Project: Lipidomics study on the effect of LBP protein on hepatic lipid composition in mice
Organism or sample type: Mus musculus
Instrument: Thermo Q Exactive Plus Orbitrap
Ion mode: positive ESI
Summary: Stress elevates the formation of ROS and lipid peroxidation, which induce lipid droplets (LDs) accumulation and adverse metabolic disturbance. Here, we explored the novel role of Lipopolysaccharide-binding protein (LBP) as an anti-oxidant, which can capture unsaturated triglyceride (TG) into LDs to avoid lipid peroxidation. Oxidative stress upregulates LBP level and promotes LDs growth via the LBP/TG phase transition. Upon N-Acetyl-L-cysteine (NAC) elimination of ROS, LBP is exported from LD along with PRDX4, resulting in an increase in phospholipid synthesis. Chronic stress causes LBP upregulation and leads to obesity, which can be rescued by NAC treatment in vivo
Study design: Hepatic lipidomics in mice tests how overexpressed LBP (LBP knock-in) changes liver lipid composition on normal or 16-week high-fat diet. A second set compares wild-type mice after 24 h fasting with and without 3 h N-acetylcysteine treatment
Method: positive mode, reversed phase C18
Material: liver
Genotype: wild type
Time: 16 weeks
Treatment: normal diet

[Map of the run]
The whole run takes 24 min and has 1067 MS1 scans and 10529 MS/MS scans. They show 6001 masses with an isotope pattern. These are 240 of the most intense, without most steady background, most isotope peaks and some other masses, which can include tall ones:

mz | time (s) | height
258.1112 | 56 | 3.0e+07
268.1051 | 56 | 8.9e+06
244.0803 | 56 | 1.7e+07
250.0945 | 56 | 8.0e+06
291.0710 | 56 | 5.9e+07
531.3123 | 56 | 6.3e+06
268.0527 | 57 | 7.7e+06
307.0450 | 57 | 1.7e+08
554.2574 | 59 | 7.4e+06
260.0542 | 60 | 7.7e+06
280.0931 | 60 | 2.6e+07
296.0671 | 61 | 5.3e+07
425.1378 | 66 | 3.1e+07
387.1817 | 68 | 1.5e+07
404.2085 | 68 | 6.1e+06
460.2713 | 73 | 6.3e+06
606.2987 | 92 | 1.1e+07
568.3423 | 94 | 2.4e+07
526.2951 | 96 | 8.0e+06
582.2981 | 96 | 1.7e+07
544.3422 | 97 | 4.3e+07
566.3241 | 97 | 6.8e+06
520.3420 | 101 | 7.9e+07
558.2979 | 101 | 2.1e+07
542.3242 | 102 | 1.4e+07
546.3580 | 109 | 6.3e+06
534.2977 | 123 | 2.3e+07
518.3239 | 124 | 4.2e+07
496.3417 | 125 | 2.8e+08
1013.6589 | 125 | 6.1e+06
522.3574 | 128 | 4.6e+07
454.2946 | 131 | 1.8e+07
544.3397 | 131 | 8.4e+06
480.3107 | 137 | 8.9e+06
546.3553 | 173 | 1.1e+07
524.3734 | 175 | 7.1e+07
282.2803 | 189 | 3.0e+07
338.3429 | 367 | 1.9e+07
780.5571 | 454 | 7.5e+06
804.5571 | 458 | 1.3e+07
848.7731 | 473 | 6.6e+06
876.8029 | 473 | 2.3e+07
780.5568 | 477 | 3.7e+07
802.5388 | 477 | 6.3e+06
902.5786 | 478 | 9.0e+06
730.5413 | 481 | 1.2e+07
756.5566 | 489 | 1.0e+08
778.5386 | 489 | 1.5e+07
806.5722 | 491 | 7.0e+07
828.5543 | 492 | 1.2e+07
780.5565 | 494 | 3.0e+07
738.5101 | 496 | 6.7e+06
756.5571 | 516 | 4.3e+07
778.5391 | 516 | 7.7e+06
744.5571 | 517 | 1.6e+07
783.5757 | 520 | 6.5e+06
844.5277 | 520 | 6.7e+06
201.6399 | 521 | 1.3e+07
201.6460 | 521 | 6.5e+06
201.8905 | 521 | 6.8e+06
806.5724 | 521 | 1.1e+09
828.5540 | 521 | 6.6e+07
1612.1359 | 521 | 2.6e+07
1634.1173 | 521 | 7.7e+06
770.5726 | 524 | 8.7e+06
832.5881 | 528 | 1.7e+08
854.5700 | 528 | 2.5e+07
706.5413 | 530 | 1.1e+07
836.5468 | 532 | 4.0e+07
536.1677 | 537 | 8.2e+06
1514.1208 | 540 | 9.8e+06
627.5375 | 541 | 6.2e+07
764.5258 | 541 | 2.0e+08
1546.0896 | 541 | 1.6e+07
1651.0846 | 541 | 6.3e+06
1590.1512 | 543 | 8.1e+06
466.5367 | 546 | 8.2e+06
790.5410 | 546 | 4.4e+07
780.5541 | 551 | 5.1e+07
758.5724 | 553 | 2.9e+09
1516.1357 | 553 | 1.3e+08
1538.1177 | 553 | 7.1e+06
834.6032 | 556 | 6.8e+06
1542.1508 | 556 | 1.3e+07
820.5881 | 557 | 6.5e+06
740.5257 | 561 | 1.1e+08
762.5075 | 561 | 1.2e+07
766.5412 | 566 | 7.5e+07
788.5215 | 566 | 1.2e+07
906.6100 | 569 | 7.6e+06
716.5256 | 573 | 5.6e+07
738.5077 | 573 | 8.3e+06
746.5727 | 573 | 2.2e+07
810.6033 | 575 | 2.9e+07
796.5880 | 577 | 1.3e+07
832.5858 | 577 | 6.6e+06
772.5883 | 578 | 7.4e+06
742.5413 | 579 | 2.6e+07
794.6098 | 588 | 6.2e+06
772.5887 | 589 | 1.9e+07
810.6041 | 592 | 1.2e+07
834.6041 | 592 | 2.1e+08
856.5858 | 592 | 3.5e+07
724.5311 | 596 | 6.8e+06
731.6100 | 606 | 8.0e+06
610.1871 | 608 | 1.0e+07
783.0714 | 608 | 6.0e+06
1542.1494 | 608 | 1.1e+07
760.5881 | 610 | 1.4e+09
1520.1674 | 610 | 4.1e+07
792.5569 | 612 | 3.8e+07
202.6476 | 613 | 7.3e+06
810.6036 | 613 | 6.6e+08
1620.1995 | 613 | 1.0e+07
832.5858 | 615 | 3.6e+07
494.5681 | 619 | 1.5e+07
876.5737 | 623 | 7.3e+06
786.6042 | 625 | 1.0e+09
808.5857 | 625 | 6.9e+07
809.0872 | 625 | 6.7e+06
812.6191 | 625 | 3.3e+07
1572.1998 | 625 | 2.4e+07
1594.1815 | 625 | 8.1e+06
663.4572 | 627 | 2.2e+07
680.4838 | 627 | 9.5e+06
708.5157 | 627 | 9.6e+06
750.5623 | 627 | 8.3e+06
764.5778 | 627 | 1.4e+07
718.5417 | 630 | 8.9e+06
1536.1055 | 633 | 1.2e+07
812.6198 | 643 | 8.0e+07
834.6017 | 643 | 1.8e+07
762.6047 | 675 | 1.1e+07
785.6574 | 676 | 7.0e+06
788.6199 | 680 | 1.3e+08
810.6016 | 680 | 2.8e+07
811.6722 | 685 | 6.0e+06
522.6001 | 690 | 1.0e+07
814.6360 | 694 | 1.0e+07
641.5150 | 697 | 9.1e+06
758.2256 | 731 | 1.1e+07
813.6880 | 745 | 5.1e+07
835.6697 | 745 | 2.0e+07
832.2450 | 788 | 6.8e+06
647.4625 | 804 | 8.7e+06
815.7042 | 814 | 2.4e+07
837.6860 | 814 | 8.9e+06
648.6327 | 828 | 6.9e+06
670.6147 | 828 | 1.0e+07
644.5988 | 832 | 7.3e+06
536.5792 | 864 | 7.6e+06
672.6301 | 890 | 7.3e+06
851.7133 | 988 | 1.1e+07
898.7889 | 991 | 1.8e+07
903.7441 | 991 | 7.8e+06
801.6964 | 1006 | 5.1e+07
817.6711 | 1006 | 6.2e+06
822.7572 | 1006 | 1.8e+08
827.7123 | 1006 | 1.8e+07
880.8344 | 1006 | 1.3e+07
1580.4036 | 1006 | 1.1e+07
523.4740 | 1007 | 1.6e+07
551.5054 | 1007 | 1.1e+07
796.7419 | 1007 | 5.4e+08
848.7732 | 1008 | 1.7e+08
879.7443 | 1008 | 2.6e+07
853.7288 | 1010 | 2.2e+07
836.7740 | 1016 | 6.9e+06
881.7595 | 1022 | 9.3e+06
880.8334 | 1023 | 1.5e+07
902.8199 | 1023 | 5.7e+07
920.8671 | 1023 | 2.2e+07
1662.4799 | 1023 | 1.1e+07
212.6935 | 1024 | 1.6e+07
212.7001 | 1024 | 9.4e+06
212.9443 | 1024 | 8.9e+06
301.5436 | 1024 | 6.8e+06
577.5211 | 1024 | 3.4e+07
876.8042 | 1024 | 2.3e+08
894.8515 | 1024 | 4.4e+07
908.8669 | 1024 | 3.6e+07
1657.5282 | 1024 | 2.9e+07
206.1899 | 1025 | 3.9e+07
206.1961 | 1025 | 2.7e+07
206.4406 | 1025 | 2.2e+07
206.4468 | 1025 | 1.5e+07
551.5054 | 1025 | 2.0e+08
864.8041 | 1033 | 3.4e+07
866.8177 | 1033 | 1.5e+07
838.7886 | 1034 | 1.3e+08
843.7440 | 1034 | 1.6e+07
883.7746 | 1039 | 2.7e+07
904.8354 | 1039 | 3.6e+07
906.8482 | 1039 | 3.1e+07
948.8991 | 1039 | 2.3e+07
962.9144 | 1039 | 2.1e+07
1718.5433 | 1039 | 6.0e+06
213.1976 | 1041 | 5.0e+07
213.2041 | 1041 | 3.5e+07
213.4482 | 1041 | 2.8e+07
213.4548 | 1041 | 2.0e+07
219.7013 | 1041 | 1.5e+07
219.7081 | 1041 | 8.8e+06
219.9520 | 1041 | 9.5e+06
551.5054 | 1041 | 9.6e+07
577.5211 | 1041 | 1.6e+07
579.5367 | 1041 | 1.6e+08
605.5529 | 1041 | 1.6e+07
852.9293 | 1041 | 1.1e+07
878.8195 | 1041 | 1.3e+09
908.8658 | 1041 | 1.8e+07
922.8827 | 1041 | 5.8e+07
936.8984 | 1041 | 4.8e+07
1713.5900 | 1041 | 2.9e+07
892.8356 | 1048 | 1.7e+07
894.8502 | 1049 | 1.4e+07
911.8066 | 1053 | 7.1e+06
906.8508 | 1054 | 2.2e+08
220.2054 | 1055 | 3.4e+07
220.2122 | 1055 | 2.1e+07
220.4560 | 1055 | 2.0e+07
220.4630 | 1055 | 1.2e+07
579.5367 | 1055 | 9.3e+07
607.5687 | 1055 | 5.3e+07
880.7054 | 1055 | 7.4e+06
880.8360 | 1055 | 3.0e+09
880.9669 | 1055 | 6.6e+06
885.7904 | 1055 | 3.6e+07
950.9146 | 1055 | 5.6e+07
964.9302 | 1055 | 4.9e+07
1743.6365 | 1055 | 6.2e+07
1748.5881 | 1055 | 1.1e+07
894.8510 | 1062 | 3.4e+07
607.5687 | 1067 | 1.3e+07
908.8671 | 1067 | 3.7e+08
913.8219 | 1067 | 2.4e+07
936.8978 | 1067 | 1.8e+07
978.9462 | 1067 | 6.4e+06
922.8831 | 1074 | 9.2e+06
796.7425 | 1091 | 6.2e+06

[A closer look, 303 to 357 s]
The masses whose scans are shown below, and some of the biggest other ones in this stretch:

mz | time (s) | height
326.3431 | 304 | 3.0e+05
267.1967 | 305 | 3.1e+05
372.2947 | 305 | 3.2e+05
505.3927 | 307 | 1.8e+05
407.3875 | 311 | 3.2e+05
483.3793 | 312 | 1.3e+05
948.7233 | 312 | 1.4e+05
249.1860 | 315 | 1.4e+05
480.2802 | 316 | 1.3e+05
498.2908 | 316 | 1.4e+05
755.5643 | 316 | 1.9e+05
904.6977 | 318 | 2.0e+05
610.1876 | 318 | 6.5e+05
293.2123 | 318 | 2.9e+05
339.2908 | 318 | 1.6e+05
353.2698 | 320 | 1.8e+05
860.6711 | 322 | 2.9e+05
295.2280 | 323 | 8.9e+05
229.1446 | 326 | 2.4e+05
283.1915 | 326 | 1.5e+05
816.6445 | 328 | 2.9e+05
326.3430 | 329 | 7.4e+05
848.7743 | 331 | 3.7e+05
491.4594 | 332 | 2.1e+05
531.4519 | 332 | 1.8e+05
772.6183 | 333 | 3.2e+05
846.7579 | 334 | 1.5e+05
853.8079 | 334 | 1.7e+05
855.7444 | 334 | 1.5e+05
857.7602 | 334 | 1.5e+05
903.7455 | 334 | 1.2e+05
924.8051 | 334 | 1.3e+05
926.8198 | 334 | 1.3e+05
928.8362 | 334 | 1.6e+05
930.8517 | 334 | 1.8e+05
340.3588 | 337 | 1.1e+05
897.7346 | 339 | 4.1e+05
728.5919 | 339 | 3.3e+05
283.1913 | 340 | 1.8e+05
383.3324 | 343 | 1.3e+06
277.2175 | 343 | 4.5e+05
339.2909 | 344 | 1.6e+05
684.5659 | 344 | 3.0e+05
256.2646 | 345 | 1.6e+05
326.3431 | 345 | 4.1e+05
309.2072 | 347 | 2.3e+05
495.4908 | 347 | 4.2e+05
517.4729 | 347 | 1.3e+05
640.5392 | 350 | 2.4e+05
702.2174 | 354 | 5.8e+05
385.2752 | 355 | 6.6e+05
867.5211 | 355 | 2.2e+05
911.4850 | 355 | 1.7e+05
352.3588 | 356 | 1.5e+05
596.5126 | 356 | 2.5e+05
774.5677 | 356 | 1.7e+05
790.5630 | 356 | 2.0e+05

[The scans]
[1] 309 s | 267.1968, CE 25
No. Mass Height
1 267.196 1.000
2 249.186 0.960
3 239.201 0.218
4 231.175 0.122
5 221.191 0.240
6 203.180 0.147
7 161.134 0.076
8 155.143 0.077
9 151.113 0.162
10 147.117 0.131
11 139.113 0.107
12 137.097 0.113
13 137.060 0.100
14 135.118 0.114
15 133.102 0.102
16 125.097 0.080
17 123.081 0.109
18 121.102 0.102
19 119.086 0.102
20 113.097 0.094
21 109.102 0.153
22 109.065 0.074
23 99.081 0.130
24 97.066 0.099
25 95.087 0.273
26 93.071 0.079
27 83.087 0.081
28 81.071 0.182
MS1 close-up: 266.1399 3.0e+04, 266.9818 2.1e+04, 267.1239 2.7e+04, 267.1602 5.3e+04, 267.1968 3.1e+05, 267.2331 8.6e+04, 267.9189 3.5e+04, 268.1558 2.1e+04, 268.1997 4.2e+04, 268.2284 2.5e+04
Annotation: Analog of FA 18:2;O; mass difference -30.0470, -C2H6. Ion C16H27O3+, neutral C16H26O3. The link is tentative.
Fragment ions:
81.071 C6H9+
83.087 C6H11+
93.071 C7H9+
95.087 C7H11+
97.066 C6H9O+
99.081 C6H11O+
109.065 C7H9O+
109.102 C8H13+
119.086 C9H11+
121.102 C9H13+
123.081 C8H11O+
133.102 C10H13+
135.118 C10H15+
137.097 C9H13O+
139.113 C9H15O+
147.117 C11H15+
151.113 C10H15O+
161.134 C12H17+
203.180 C15H23+ (CH2O2 + H2O lost)
221.191 C15H25O+ (CH2O2 lost)
231.175 C16H23O+ (2 H2O lost)
249.186 C16H25O2+ (H2O lost)
267.196 precursor

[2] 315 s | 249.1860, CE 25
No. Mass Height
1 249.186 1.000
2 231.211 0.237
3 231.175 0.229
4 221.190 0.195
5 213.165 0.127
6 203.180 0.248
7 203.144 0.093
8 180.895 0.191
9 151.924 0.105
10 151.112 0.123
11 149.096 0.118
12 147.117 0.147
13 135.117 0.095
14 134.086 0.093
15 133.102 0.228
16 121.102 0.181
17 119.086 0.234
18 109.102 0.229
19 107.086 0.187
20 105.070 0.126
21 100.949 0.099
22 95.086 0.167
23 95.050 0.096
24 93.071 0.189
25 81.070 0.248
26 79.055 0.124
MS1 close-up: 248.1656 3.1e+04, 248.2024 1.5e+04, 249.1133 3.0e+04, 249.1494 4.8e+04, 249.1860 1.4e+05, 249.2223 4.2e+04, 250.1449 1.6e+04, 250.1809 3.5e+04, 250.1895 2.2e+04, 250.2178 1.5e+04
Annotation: Composition C16H25O2+; not identified further.
Fragment ions:
79.055 C6H7+
81.070 C6H9+
93.071 C7H9+
95.050 C6H7O+
95.086 C7H11+
105.070 C8H9+
107.086 C8H11+
109.102 C8H13+
119.086 C9H11+
121.102 C9H13+
133.102 C10H13+
135.117 C10H15+
147.117 C11H15+
151.112 C10H15O+ (C6H10O lost)
203.144 C14H19O+ (C2H6O lost)
203.180 C15H23+ (CH2O2 lost)
213.165 C16H21+ (2 H2O lost)
249.186 precursor

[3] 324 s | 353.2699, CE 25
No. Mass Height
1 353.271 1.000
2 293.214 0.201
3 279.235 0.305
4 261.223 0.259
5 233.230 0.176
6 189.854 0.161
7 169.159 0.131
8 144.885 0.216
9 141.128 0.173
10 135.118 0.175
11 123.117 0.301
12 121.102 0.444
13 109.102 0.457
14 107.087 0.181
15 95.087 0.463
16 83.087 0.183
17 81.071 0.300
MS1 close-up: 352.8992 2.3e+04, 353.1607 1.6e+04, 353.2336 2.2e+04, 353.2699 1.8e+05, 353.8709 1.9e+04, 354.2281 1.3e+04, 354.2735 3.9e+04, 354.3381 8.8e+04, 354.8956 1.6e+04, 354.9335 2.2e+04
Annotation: A weak lead: MG 18:3, C21H36O4, [M+H]+.
Fragment ions:
81.071 C6H9+
83.087 C6H11+
95.087 C7H11+
107.087 C8H11+
109.102 C8H13+
121.102 C9H13+
123.117 C9H15+
135.118 C10H15+
141.128 C9H17O+
261.223 C18H29O+ (C3H8O3 lost)
279.235 C18H31O2+ (C3H6O2 lost)
293.214 C18H29O3+ (C3H8O lost)
353.271 precursor

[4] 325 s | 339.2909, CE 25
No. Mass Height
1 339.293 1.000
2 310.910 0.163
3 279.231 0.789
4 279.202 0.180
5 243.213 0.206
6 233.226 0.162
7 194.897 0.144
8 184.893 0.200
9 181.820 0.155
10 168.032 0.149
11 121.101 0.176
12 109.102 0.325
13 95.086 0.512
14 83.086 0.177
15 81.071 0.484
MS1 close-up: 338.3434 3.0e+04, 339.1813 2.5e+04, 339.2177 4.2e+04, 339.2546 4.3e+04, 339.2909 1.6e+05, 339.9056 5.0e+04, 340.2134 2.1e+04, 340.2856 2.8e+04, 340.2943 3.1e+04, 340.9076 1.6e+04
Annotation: Composition C21H39O3+; not identified further.

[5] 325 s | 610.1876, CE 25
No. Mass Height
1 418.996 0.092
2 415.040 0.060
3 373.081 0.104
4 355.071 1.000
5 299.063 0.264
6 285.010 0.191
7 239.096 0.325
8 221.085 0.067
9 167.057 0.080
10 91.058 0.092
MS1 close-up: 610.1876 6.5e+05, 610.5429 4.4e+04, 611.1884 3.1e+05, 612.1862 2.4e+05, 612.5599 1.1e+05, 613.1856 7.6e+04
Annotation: Likely siloxane background ion.

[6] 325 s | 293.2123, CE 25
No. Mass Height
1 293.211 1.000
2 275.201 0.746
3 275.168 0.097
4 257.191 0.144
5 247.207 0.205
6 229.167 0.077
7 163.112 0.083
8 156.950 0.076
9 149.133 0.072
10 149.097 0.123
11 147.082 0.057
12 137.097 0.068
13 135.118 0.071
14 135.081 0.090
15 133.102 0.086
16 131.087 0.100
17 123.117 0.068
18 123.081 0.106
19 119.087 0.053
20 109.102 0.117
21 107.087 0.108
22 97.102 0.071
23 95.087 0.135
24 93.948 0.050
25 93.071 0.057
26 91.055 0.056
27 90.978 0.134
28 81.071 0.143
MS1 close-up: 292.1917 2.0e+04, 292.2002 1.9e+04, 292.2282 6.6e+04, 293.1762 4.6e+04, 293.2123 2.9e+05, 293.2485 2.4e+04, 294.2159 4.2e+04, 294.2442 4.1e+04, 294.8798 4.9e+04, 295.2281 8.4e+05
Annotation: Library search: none. No formula scored well. Losses from the precursor: 2 H2O to 257.191, CH2O2 to 247.207. Low-mass fragments fit 149.133 C11H17+, 149.097 C10H13O+, 135.118 C10H15+, 135.081 C9H11O+, 133.102 C10H13+, 131.087 C10H11+, 123.081 C8H11O+, 119.087 C9H11+, 109.102 C8H13+, 107.087 C8H11+, 97.102 C7H13+, 95.087 C7H11+, 93.071 C7H9+, 91.055 C7H7+, 81.071 C6H9+.

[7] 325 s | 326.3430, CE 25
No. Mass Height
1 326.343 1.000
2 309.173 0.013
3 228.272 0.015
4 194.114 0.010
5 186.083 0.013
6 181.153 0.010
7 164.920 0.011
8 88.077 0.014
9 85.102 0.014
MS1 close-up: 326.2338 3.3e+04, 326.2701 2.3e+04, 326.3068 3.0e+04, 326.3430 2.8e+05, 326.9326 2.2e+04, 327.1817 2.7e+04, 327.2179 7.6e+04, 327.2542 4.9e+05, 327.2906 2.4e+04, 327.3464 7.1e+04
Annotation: Composition C21H44NO+; not identified further. This scan alone may not settle the call.

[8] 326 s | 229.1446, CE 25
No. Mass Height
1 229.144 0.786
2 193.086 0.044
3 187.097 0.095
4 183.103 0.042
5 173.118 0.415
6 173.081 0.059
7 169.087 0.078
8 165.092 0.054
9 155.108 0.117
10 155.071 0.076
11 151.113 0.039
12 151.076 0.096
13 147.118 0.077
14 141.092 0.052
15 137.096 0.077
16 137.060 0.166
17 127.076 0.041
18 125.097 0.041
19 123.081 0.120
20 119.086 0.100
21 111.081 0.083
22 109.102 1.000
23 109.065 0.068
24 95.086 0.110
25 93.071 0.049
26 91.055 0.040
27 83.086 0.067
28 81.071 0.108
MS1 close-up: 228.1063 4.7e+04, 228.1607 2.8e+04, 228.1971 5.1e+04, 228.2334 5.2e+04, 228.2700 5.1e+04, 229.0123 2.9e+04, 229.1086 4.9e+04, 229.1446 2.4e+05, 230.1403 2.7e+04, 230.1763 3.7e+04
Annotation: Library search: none. Formula candidates: C12H21O4+, score 0.83. Top candidate: [M+H]+ of C12H20O4. If C12H21O4+: fragments: 187.097 C9H15O4+, 183.103 C10H15O3+, 173.118 C9H17O3+, 173.081 C8H13O4+, 169.087 C9H13O3+, 165.092 C10H13O2+, 155.108 C9H15O2+, 155.071 C8H11O3+, 151.076 C9H11O2+, 147.118 C11H15+, 141.092 C8H13O2+, 137.096 C9H13O+, 127.076 C7H11O2+, 125.097 C8H13O+, 123.081 C8H11O+, 119.086 C9H11+, 111.081 C7H11O+, 109.102 C8H13+, 109.065 C7H9O+, 95.086 C7H11+, 93.071 C7H9+, 91.055 C7H7+, 83.086 C6H11+, 81.071 C6H9+.

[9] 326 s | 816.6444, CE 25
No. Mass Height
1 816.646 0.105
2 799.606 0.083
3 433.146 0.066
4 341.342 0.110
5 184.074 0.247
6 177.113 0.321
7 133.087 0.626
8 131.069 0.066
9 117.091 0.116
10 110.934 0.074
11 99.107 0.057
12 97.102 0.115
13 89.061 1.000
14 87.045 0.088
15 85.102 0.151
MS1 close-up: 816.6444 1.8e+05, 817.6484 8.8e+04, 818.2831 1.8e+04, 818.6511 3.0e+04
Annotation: Ion C42H90NO13+, likely [M+NH4]+ of C42H86O13; structure open. Class: Organooxygen compounds.
Fragment ions:
85.102 C6H13+
87.045 C4H7O2+
89.061 C4H9O2+
97.102 C7H13+
117.091 C6H13O2+
133.087 C6H13O3+
816.646 precursor

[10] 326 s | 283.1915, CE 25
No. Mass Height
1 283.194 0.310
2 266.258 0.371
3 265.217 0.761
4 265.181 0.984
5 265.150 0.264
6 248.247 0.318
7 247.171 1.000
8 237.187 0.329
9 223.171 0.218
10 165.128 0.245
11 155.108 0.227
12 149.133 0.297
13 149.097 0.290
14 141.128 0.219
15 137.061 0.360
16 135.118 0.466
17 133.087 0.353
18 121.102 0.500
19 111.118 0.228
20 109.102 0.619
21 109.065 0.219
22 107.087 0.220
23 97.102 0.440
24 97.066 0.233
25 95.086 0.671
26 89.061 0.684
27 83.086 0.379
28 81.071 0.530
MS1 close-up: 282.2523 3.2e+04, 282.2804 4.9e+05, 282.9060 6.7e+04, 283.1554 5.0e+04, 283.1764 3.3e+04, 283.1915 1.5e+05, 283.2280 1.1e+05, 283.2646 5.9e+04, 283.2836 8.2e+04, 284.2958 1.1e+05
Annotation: Ion C16H27O4+, likely [M+H]+ of C16H26O4; structure open. The spectrum may be mixed.
Fragment ions:
81.071 C6H9+
83.086 C6H11+
95.086 C7H11+
97.066 C6H9O+
97.102 C7H13+
107.087 C8H11+
109.065 C7H9O+
109.102 C8H13+
111.118 C8H15+
121.102 C9H13+
135.118 C10H15+
137.061 C8H9O2+
141.128 C9H17O+
149.097 C10H13O+
149.133 C11H17+
155.108 C9H15O2+
165.128 C11H17O+
223.171 C14H23O2+ (C2H4O2 lost)
237.187 C15H25O2+ (CH2O2 lost)
247.171 C16H23O2+ (2 H2O lost)
265.181 C16H25O3+ (H2O lost)
283.194 precursor

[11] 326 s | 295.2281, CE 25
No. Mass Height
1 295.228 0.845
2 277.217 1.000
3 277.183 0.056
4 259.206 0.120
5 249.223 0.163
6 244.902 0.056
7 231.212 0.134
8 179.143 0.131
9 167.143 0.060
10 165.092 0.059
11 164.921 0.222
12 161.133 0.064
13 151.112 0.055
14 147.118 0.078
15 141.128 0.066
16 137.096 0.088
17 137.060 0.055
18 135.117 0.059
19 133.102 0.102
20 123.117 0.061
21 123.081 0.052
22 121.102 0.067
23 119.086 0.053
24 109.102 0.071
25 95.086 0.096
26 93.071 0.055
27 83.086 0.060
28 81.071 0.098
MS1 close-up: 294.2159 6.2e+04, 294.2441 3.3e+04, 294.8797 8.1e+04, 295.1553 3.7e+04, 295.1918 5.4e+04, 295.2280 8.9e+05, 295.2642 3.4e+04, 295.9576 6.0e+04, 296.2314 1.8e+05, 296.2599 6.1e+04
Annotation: Composition C18H31O3+; not identified further.

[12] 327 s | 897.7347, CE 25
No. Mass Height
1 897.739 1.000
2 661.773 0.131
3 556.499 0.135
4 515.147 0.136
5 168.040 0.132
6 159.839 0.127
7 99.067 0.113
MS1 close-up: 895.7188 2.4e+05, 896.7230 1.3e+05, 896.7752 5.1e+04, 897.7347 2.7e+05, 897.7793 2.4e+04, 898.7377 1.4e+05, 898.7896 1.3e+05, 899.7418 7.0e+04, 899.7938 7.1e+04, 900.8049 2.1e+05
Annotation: Composition C55H102KO6+; not identified further. This ion alone may not settle the call.

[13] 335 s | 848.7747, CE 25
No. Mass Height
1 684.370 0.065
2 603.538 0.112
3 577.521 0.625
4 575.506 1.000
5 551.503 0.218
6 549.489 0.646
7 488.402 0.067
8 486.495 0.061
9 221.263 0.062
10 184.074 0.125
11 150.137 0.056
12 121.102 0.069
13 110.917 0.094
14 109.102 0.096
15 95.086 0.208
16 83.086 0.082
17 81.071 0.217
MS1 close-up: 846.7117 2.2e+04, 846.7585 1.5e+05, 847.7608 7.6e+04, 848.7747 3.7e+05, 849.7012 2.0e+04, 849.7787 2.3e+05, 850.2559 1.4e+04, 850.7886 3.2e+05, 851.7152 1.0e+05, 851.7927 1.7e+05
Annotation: Lipid: TG 50:2 (C53H98O6, [M+NH4]+). Sum composition; the individual chains are not resolved.
Fragment ions:
81.071 C6H9+
83.086 C6H11+
95.086 C7H11+
109.102 C8H13+
121.102 C9H13+
575.506 C37H67O4+
603.538 C39H71O4+

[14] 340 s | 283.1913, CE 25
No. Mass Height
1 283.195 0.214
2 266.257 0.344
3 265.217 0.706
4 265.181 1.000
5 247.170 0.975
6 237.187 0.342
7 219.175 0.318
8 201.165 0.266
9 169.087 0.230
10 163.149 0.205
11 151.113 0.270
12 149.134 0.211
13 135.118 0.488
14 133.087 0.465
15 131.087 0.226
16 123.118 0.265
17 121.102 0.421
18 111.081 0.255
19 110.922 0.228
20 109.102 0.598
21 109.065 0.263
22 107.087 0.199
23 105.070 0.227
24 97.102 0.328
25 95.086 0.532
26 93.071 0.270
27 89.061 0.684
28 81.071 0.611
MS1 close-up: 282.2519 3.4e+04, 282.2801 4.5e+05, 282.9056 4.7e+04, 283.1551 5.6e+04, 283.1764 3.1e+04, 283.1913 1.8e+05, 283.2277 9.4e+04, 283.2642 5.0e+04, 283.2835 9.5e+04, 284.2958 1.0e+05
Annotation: Composition C16H27O4+; not identified further.
Fragment ions:
81.071 C6H9+
93.071 C7H9+
95.086 C7H11+
97.102 C7H13+
105.070 C8H9+
107.087 C8H11+
109.065 C7H9O+
109.102 C8H13+
111.081 C7H11O+
121.102 C9H13+
123.118 C9H15+
131.087 C10H11+
135.118 C10H15+
149.134 C11H17+
151.113 C10H15O+
163.149 C12H19+
169.087 C9H13O3+
201.165 C15H21+
219.175 C15H23O+ (CH2O2 + H2O lost)
237.187 C15H25O2+ (CH2O2 lost)
265.181 C16H25O3+ (H2O lost)
283.195 precursor

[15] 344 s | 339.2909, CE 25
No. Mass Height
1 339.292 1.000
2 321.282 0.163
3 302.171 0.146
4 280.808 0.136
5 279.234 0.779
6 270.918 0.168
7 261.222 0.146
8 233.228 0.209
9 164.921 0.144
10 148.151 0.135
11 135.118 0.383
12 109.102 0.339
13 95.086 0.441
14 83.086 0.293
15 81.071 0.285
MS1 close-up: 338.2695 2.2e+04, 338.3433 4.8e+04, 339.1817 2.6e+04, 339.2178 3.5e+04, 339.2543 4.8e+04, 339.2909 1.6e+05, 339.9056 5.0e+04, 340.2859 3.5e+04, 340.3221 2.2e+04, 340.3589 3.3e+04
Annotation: Composition C21H39O3+; not identified further.
Fragment ions:
81.071 C6H9+
83.086 C6H11+
95.086 C7H11+
109.102 C8H13+
135.118 C10H15+
233.228 C17H29+
279.234 C18H31O2+ (C3H8O lost)
321.282 C21H37O2+ (H2O lost)
339.292 precursor

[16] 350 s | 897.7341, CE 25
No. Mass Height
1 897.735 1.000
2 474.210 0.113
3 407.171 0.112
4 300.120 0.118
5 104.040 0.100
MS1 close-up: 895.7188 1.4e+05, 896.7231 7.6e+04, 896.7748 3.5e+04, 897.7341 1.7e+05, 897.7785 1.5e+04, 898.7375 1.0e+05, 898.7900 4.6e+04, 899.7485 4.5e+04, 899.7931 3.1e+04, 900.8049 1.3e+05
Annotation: Composition C55H102KO6+; not identified further. This ion alone may not settle the call.

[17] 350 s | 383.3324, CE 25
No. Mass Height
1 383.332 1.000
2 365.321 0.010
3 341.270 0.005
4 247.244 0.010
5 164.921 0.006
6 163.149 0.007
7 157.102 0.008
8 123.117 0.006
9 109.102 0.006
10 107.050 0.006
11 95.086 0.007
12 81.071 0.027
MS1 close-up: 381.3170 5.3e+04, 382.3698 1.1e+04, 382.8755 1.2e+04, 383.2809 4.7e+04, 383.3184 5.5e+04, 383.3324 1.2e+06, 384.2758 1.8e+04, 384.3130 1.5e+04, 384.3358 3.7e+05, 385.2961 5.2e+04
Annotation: [M+H]+ of C27H42O; best candidate, uncertain: 3,5-cholestadien-7-one, CC(C)CCCC(C)C1CCC2C3C(=O)C=C4C=CCCC4(C)C3CCC12C.
Fragment ions:
81.071 C6H9+
95.086 C7H11+
107.050 C7H7O+
109.102 C8H13+
123.117 C9H15+
157.102 C12H13+
163.149 C12H19+
247.244 C18H31+
383.332 precursor
Possible structures (probability):
0.50 3,5-cholestadien-7-one, CC(C)CCCC(C)C1CCC2C3C(=O)C=C4C=CCCC4(C)C3CCC12C as [M+H]+
0.13 CC(C)CCCC(C)C1CCC2C3=CC=C4CC(=O)CCC4(C)C3CCC21C as [M+H]+
0.04 7-Oxocholesterol, CC(C)CCCC(C)C1CCC2C3C(=O)C=C4CC(O)CCC4(C)C3CCC12C as [M+H-H2O]+
0.04 CC(C)CCCC(C)C1CCC2C3C(C=O)=C4C=CCCC4(C)C3CCC12C as [M+H]+
0.29 other

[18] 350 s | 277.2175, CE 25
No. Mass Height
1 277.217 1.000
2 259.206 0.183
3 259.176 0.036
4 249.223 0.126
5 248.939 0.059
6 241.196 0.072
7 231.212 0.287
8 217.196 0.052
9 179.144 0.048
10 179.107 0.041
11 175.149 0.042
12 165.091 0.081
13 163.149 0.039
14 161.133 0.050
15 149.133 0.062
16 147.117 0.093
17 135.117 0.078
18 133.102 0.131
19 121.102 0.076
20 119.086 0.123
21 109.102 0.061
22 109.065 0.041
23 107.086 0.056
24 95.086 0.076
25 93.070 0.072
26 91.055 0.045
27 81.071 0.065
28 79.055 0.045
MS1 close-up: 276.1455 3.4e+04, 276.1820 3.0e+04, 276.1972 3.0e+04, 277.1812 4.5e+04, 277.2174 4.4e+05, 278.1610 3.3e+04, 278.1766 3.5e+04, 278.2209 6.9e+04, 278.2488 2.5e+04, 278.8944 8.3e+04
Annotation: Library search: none. No formula scored well. Losses from the precursor: CO to 249.223, CH2O2 to 231.212, C2H4O2 to 217.196. Low-mass fragments fit 163.149 C12H19+, 133.102 C10H13+, 121.102 C9H13+, 119.086 C9H11+, 109.102 C8H13+, 109.065 C7H9O+, 107.086 C8H11+, 95.086 C7H11+, 93.070 C7H9+, 91.055 C7H7+, 81.071 C6H9+, 79.055 C6H7+. Often a marker: 91.055 (benzyl or tropylium); isomers are possible.

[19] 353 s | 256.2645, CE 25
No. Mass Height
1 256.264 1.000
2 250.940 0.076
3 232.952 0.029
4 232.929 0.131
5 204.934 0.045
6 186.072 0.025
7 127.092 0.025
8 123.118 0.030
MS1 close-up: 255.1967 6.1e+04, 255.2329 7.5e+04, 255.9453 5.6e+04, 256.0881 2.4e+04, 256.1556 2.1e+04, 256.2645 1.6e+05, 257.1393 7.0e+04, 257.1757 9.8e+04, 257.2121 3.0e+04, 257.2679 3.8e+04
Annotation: Composition C16H34NO+; not identified further. May be an in-source fragment.

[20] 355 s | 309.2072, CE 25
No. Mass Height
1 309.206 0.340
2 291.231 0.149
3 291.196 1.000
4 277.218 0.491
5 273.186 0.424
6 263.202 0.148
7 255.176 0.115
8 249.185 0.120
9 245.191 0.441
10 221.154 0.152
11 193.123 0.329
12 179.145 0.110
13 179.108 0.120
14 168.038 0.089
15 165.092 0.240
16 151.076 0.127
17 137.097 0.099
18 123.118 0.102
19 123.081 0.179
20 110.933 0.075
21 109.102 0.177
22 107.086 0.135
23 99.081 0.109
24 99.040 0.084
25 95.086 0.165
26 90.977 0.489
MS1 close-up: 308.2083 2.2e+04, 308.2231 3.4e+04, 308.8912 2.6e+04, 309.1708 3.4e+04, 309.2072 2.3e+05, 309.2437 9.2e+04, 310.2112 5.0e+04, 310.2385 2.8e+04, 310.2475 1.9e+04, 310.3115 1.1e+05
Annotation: Composition C18H29O4+; not identified further.

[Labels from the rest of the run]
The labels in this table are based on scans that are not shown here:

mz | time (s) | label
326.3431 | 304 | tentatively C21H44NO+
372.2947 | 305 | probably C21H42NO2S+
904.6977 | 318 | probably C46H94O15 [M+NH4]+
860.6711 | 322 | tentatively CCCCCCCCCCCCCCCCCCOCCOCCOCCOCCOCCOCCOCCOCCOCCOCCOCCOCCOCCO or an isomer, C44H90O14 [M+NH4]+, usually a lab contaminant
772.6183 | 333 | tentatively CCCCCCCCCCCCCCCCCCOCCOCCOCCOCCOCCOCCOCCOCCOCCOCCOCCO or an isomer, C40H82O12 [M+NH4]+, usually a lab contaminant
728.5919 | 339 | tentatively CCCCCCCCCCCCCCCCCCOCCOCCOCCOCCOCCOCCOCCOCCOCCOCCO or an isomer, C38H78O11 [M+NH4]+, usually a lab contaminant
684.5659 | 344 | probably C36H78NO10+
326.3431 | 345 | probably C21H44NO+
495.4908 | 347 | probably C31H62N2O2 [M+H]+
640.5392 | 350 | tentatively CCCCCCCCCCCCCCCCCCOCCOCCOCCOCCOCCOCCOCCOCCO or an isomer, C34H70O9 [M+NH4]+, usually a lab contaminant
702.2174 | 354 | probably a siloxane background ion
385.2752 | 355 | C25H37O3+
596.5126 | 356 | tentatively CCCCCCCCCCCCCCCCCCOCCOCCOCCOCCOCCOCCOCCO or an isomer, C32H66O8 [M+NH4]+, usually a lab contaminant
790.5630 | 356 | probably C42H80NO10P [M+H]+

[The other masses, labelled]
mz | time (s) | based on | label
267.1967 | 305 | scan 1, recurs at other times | C16H27O3+ (perhaps background, or a peak's tail)
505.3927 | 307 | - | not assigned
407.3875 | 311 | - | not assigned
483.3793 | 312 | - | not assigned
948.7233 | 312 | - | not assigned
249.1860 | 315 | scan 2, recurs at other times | C16H25O2+ (perhaps background, or a peak's tail)
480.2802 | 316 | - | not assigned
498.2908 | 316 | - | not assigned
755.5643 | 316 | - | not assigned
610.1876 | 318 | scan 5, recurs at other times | probably a siloxane background ion (perhaps background, or a peak's tail)
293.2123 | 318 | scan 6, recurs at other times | not assigned (perhaps background, or a peak's tail)
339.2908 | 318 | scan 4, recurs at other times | probably C21H39O3+ (perhaps background, or a peak's tail)
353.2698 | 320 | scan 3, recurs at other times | tentatively MG 18:3, C21H36O4 [M+H]+ (perhaps background, or a peak's tail)
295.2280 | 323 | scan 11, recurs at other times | probably C18H31O3+ (perhaps background, or a peak's tail)
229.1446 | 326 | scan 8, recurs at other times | not assigned (perhaps background, or a peak's tail)
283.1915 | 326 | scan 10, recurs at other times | probably C16H26O4 [M+H]+ (the spectrum may be mixed) (perhaps background, or a peak's tail)
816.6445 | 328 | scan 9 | probably C42H86O13 [M+NH4]+
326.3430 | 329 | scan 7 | probably C21H44NO+
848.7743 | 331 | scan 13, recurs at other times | TG 50:2, C53H98O6 [M+NH4]+ (perhaps background, or a peak's tail)
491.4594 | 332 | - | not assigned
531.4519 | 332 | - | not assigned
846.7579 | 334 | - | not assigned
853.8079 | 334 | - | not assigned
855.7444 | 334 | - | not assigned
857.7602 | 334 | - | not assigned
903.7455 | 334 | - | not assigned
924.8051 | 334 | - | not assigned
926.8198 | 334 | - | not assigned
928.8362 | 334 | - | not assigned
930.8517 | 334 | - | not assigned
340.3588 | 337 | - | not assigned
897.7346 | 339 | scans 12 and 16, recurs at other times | probably C55H102KO6+ (perhaps background, or a peak's tail)
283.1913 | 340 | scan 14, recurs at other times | C16H27O4+ (perhaps background, or a peak's tail)
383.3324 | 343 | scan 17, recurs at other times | tentatively 3,5-cholestadien-7-one, C27H42O [M+H]+ (perhaps background, or a peak's tail)
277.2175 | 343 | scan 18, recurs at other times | not assigned (perhaps background, or a peak's tail)
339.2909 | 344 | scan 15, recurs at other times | C21H39O3+ (perhaps background, or a peak's tail)
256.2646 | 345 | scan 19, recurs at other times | probably C16H34NO+ (perhaps background, or a peak's tail)
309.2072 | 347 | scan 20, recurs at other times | probably C18H29O4+ (perhaps background, or a peak's tail)
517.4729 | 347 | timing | probably [M+Na]+ of the molecule that gives 495.4908 (C31H62N2O2)
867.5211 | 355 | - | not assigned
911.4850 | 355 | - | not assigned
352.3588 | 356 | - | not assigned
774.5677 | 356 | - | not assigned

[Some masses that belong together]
- At 347 s, 2 masses probably come from one molecule, C31H62N2O2: 495.4908 [M+H]+ and 517.4729 [M+Na]+.